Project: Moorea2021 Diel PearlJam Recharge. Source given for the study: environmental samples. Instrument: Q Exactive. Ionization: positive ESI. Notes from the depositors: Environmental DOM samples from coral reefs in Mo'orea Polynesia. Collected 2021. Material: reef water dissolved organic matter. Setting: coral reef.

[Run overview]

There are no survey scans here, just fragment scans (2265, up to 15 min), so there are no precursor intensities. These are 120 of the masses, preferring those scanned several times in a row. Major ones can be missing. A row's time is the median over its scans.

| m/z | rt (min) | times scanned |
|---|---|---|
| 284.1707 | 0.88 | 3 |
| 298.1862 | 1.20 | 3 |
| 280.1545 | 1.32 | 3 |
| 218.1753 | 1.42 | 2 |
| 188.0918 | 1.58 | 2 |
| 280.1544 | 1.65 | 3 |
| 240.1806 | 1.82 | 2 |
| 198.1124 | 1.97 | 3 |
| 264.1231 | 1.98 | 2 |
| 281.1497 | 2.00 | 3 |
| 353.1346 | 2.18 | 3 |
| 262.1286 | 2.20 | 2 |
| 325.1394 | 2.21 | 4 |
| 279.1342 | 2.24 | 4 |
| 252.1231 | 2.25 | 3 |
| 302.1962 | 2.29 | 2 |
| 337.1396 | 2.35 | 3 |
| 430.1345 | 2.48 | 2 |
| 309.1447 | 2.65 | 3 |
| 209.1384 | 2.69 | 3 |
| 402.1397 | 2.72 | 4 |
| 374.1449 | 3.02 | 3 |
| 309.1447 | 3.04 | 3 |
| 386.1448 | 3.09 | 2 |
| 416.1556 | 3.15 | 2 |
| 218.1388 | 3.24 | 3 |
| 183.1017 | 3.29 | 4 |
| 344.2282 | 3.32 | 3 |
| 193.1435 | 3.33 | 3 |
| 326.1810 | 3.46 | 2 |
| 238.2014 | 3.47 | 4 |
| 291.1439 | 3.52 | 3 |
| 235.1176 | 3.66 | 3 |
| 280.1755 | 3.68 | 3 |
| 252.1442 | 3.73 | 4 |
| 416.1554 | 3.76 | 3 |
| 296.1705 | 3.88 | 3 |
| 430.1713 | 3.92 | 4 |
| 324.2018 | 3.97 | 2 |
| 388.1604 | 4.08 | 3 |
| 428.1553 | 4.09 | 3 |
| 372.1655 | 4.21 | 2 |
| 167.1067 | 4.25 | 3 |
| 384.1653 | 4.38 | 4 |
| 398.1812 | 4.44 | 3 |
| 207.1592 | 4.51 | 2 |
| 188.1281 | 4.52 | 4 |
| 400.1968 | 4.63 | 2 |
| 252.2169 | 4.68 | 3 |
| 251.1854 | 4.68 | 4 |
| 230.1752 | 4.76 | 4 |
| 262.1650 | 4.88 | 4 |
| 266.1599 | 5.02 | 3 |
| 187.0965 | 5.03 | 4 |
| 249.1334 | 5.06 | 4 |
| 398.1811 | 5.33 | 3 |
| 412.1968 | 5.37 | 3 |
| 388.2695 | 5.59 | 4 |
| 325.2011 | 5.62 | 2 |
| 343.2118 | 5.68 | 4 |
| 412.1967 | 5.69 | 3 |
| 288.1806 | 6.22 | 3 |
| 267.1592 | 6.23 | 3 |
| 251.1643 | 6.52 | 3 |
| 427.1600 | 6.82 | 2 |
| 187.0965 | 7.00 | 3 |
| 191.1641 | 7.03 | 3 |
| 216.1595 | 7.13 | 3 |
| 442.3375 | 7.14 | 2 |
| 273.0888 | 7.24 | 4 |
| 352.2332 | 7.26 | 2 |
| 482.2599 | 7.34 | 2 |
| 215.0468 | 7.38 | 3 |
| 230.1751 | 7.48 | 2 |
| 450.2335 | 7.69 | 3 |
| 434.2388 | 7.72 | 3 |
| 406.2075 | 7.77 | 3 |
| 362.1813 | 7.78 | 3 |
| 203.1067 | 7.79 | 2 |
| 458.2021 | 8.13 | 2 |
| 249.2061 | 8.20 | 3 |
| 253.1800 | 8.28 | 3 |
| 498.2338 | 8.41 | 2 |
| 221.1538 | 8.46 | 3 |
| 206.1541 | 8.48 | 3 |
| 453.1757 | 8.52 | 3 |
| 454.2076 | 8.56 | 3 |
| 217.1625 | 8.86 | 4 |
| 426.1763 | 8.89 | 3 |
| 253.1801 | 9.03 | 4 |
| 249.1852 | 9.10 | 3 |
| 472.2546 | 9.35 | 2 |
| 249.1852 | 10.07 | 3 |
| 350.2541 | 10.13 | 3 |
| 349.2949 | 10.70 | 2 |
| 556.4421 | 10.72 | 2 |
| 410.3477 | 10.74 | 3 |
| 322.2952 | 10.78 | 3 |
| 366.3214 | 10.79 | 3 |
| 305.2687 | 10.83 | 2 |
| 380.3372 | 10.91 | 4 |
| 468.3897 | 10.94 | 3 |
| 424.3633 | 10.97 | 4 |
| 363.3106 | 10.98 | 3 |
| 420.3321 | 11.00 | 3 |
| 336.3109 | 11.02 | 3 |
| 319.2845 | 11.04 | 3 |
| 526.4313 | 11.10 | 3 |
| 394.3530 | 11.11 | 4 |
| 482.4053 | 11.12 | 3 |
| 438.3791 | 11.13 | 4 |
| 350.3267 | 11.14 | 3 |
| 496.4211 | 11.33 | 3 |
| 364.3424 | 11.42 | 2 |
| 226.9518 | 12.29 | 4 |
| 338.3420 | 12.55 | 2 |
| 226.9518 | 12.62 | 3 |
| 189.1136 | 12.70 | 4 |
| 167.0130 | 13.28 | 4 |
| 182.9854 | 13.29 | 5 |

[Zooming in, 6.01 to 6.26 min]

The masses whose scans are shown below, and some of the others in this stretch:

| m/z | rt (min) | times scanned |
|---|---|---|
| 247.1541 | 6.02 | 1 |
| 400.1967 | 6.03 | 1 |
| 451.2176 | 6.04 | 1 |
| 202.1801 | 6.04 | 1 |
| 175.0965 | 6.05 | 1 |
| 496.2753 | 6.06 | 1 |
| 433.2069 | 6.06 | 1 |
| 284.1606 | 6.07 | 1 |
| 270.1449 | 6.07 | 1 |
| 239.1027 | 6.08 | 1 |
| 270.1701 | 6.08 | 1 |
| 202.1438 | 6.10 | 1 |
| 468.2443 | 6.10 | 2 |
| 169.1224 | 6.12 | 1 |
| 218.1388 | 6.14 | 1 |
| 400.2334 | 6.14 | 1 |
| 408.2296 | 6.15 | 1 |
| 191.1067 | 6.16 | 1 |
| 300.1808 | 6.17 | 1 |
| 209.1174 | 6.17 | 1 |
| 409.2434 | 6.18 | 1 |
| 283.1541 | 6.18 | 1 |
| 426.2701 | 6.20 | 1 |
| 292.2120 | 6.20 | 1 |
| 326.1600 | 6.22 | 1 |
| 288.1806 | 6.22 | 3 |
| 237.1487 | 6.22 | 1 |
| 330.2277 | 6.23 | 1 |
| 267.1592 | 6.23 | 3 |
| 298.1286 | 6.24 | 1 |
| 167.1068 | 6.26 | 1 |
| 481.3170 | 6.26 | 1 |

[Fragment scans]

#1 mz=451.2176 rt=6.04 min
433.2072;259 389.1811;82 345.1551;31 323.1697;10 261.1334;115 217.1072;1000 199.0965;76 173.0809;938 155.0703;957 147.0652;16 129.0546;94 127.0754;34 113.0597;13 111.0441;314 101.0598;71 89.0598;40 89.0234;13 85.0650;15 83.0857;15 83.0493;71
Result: Likely formula C20H34O11 ([M+H]+, ion C20H35O11+). Estimated probability 0.99. Class: Carboxylic acids and derivatives.
Structure candidates for C20H34O11 [M+H]+, most likely first: O=C(O)CCCCC(=O)OCCOCCOC(=O)CCCCC(=O)OCCOCCO (in silico) 0.08 | O=C(CCCCC(=O)OCCOCCOC(=O)CCCCC(=O)OCCO)OCCO (in silico) 0.06 | other 0.86

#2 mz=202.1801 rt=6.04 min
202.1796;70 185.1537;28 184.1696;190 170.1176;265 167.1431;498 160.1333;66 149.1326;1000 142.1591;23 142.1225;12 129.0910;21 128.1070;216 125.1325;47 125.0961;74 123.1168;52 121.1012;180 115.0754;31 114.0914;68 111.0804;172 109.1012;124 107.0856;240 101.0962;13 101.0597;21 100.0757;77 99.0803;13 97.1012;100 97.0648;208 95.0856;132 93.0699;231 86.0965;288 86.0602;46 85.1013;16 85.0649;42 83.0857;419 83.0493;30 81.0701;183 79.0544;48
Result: The ion is C11H24NO2+. Estimated probability 1.00.

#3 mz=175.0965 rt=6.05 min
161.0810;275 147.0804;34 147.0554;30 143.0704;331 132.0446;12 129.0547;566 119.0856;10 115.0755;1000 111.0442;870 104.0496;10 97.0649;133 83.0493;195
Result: [M+H]+ of C8H14O4, probably Dimethyl adipate, COC(=O)CCCCC(=O)OC. Estimated probability 0.75. Class: Fatty Acyls.
Structure candidates for C8H14O4 [M+H]+, most likely first: Dimethyl adipate, COC(=O)CCCCC(=O)OC 0.75 | other 0.25

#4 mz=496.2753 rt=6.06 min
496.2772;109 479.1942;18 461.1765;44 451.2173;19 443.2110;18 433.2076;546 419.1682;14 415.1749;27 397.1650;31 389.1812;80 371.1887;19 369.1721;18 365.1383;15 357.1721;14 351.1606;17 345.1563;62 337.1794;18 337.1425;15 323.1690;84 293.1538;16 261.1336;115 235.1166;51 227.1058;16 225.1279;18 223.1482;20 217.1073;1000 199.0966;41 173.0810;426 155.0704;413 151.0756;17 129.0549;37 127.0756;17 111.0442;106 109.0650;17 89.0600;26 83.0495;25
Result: Tentative composition C22H42NO11+. Estimated probability 0.53.

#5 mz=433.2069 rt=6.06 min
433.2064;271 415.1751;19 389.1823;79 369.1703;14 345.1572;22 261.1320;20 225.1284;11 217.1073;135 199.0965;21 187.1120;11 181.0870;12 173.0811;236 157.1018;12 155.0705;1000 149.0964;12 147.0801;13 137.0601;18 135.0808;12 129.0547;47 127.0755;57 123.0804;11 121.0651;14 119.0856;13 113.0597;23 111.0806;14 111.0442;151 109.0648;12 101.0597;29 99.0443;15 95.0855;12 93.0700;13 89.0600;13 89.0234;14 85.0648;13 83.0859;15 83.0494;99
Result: Elutes with scan 1, and the two masses fit one molecule, C20H34O11, as [M+H]+ there and [M+H-H2O]+ here. That would make the ion C20H33O10+.

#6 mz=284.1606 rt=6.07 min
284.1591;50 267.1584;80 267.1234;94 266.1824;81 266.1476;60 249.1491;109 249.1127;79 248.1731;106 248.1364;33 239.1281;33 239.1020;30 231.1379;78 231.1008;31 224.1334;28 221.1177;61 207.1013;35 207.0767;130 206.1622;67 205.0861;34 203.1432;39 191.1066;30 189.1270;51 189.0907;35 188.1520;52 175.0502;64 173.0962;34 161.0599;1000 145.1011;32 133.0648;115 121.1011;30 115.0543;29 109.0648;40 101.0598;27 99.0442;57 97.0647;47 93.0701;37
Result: Ranked ion formulas (unconfirmed): C13H22N3O4+, score 0.86. If right, neutral C13H21N3O4, [M+H]+. Small ions: 99.0442 C5H7O2+.

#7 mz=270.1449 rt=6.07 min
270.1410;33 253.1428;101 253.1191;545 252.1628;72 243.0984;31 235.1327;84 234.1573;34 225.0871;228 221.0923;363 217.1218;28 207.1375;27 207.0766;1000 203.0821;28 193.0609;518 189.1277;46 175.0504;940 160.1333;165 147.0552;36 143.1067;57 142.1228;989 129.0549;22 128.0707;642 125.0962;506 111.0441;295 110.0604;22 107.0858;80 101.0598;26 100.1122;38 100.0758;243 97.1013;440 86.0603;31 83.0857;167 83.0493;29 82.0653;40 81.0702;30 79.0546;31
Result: Tentative composition C12H20N3O4+. Estimated probability 0.81.

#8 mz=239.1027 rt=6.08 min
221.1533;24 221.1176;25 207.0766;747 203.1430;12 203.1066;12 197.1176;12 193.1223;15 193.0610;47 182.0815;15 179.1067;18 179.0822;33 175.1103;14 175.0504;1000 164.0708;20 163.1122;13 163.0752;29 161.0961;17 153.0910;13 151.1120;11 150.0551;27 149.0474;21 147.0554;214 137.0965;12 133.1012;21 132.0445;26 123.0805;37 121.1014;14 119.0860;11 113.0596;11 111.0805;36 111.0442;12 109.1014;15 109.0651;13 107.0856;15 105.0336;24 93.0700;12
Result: Likely formula C11H14N2O4 ([M+H]+, ion C11H15N2O4+). Estimated probability 0.99. Class: Benzene and substituted derivatives.
Structure candidates for C11H14N2O4 [M+H]+, most likely first: Obtucarbamate A, COC(=O)Nc1ccc(C)c(NC(=O)OC)c1 0.18 | Obtucarbamate B, COC(=O)Nc1cccc(NC(=O)OC)c1C 0.07 | other 0.75

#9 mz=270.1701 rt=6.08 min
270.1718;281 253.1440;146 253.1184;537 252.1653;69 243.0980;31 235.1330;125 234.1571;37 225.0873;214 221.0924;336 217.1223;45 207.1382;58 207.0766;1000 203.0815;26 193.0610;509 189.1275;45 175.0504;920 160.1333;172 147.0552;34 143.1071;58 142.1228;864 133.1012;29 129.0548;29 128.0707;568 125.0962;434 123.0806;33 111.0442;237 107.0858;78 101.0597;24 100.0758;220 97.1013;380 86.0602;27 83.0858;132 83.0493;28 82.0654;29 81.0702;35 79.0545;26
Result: Tentative composition C14H24NO4+.

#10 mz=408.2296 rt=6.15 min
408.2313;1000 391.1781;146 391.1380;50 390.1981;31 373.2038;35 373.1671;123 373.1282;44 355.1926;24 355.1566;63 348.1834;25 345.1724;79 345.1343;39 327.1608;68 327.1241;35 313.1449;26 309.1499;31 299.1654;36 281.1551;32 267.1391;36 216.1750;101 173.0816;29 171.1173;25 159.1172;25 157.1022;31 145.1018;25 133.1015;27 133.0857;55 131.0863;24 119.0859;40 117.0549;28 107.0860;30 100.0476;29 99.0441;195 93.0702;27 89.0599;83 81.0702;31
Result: Small ions: 133.0857 C6H13O3+, 119.0859 C9H11+, 99.0441 C5H7O2+, 89.0599 C4H9O2+, 81.0702 C6H9+.

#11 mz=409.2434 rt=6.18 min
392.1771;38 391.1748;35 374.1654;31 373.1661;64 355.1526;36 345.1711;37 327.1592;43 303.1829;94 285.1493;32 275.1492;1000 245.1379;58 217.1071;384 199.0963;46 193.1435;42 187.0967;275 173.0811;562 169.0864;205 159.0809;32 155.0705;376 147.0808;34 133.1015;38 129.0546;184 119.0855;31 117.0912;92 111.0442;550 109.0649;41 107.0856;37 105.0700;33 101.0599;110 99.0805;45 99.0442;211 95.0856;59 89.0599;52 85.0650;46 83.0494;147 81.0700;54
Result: Tentative composition C19H37O9+. Estimated probability 0.69.

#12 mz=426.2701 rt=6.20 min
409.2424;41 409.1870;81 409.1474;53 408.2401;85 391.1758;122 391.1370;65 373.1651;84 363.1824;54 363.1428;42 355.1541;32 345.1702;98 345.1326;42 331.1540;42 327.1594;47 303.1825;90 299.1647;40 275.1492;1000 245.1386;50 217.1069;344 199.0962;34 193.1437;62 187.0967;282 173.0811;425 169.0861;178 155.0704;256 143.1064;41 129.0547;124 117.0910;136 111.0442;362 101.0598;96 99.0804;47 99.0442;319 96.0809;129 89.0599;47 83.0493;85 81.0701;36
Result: Likely formula C19H36O9 ([M+NH4]+, ion C19H40NO9+). Estimated probability 0.94.

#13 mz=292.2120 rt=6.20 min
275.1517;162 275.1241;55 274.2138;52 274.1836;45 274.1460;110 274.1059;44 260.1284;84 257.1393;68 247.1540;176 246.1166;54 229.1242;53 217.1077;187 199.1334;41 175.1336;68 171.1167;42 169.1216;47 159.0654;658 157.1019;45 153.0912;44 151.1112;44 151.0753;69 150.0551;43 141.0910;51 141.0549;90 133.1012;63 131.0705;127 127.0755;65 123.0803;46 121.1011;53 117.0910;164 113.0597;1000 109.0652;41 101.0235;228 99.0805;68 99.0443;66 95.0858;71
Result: Likely formula C14H26O5 ([M+NH4]+, ion C14H30NO5+). Estimated probability 0.87.

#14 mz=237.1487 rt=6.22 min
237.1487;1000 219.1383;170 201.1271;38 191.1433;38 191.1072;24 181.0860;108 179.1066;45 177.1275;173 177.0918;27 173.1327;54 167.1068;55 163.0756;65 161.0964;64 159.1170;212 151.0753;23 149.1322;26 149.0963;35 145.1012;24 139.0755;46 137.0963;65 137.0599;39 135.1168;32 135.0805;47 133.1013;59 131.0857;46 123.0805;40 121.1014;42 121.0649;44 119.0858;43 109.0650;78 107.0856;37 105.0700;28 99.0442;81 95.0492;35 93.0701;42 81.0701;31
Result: Level 3: related to the [M+H-2H2O]+ ion of Dihydroartemisinin, CC1CCC2C(C)C(O)OC3OC4(C)CCC1C32OO4, with -C (-12.0000 Da). Ion formula C14H21O3+. The formula is firmer than the structure.

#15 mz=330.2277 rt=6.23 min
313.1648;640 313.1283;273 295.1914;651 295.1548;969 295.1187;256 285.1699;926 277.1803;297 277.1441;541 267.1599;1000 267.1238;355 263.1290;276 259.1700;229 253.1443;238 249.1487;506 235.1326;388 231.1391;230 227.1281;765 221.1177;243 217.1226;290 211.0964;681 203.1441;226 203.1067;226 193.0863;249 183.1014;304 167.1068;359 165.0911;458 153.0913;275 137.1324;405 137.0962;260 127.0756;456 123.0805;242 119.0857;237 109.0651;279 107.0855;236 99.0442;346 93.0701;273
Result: Tentative composition C17H32NO5+. Estimated probability 0.85.
Structure candidates for C17H28O5 [M+NH4]+, most likely first: Arteether, CCOC1OC2OC3(C)CCC4C(C)CCC(C1C)C24OO3 0.19 | other 0.81

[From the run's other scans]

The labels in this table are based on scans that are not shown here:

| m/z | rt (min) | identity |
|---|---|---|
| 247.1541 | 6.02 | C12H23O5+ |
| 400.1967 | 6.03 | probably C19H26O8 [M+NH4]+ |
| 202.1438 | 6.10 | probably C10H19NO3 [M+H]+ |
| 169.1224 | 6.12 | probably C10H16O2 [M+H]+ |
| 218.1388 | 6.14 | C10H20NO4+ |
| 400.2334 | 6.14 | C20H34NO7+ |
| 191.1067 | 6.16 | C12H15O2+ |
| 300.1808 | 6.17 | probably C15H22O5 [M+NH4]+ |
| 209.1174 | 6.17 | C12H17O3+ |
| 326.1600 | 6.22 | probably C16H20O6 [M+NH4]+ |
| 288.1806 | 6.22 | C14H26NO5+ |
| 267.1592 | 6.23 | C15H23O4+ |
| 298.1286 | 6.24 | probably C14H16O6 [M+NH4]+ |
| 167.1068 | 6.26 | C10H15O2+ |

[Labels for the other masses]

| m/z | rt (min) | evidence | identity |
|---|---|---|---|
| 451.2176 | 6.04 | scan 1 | probably C20H34O11 [M+H]+ |
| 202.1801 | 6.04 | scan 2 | C11H24NO2+ |
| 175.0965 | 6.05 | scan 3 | likely Dimethyl adipate, C8H14O4 [M+H]+, usually a lab contaminant |
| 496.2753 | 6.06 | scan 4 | tentatively C22H42NO11+ |
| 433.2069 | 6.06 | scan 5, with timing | probably [M+H-H2O]+ of the molecule that gives 451.2176 (C20H34O11) |
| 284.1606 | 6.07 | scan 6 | unassigned |
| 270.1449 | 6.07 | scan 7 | tentatively C12H20N3O4+ |
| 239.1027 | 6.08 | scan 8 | probably C11H14N2O4 [M+H]+ |
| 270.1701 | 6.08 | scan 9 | tentatively C14H24NO4+ |
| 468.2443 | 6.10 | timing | probably [M+NH4]+ of the molecule that gives 451.2176 (C20H34O11) |
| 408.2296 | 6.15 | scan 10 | unassigned |
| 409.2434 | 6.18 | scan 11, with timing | probably [M+H]+ of the molecule that gives 426.2701 (C19H36O9) |
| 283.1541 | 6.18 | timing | probably [M+H]+ of the molecule that gives 300.1808 (C15H22O5) |
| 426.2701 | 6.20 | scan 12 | probably C19H36O9 [M+NH4]+ |
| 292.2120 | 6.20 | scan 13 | probably C14H26O5 [M+NH4]+ |
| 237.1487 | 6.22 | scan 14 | C14H21O3+ |
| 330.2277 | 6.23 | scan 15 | tentatively C17H32NO5+ |
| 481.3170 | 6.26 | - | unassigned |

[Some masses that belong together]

- At 6.04 min, 3 masses probably come from one molecule, C20H34O11: 451.2176 [M+H]+, 468.2443 [M+NH4]+ and 433.2069 [M+H-H2O]+.
- At 6.17 min, 2 masses probably come from one molecule, C15H22O5: 300.1808 [M+NH4]+ and 283.1541 [M+H]+.
- At 6.20 min, 2 masses probably come from one molecule, C19H36O9: 426.2701 [M+NH4]+ and 409.2434 [M+H]+.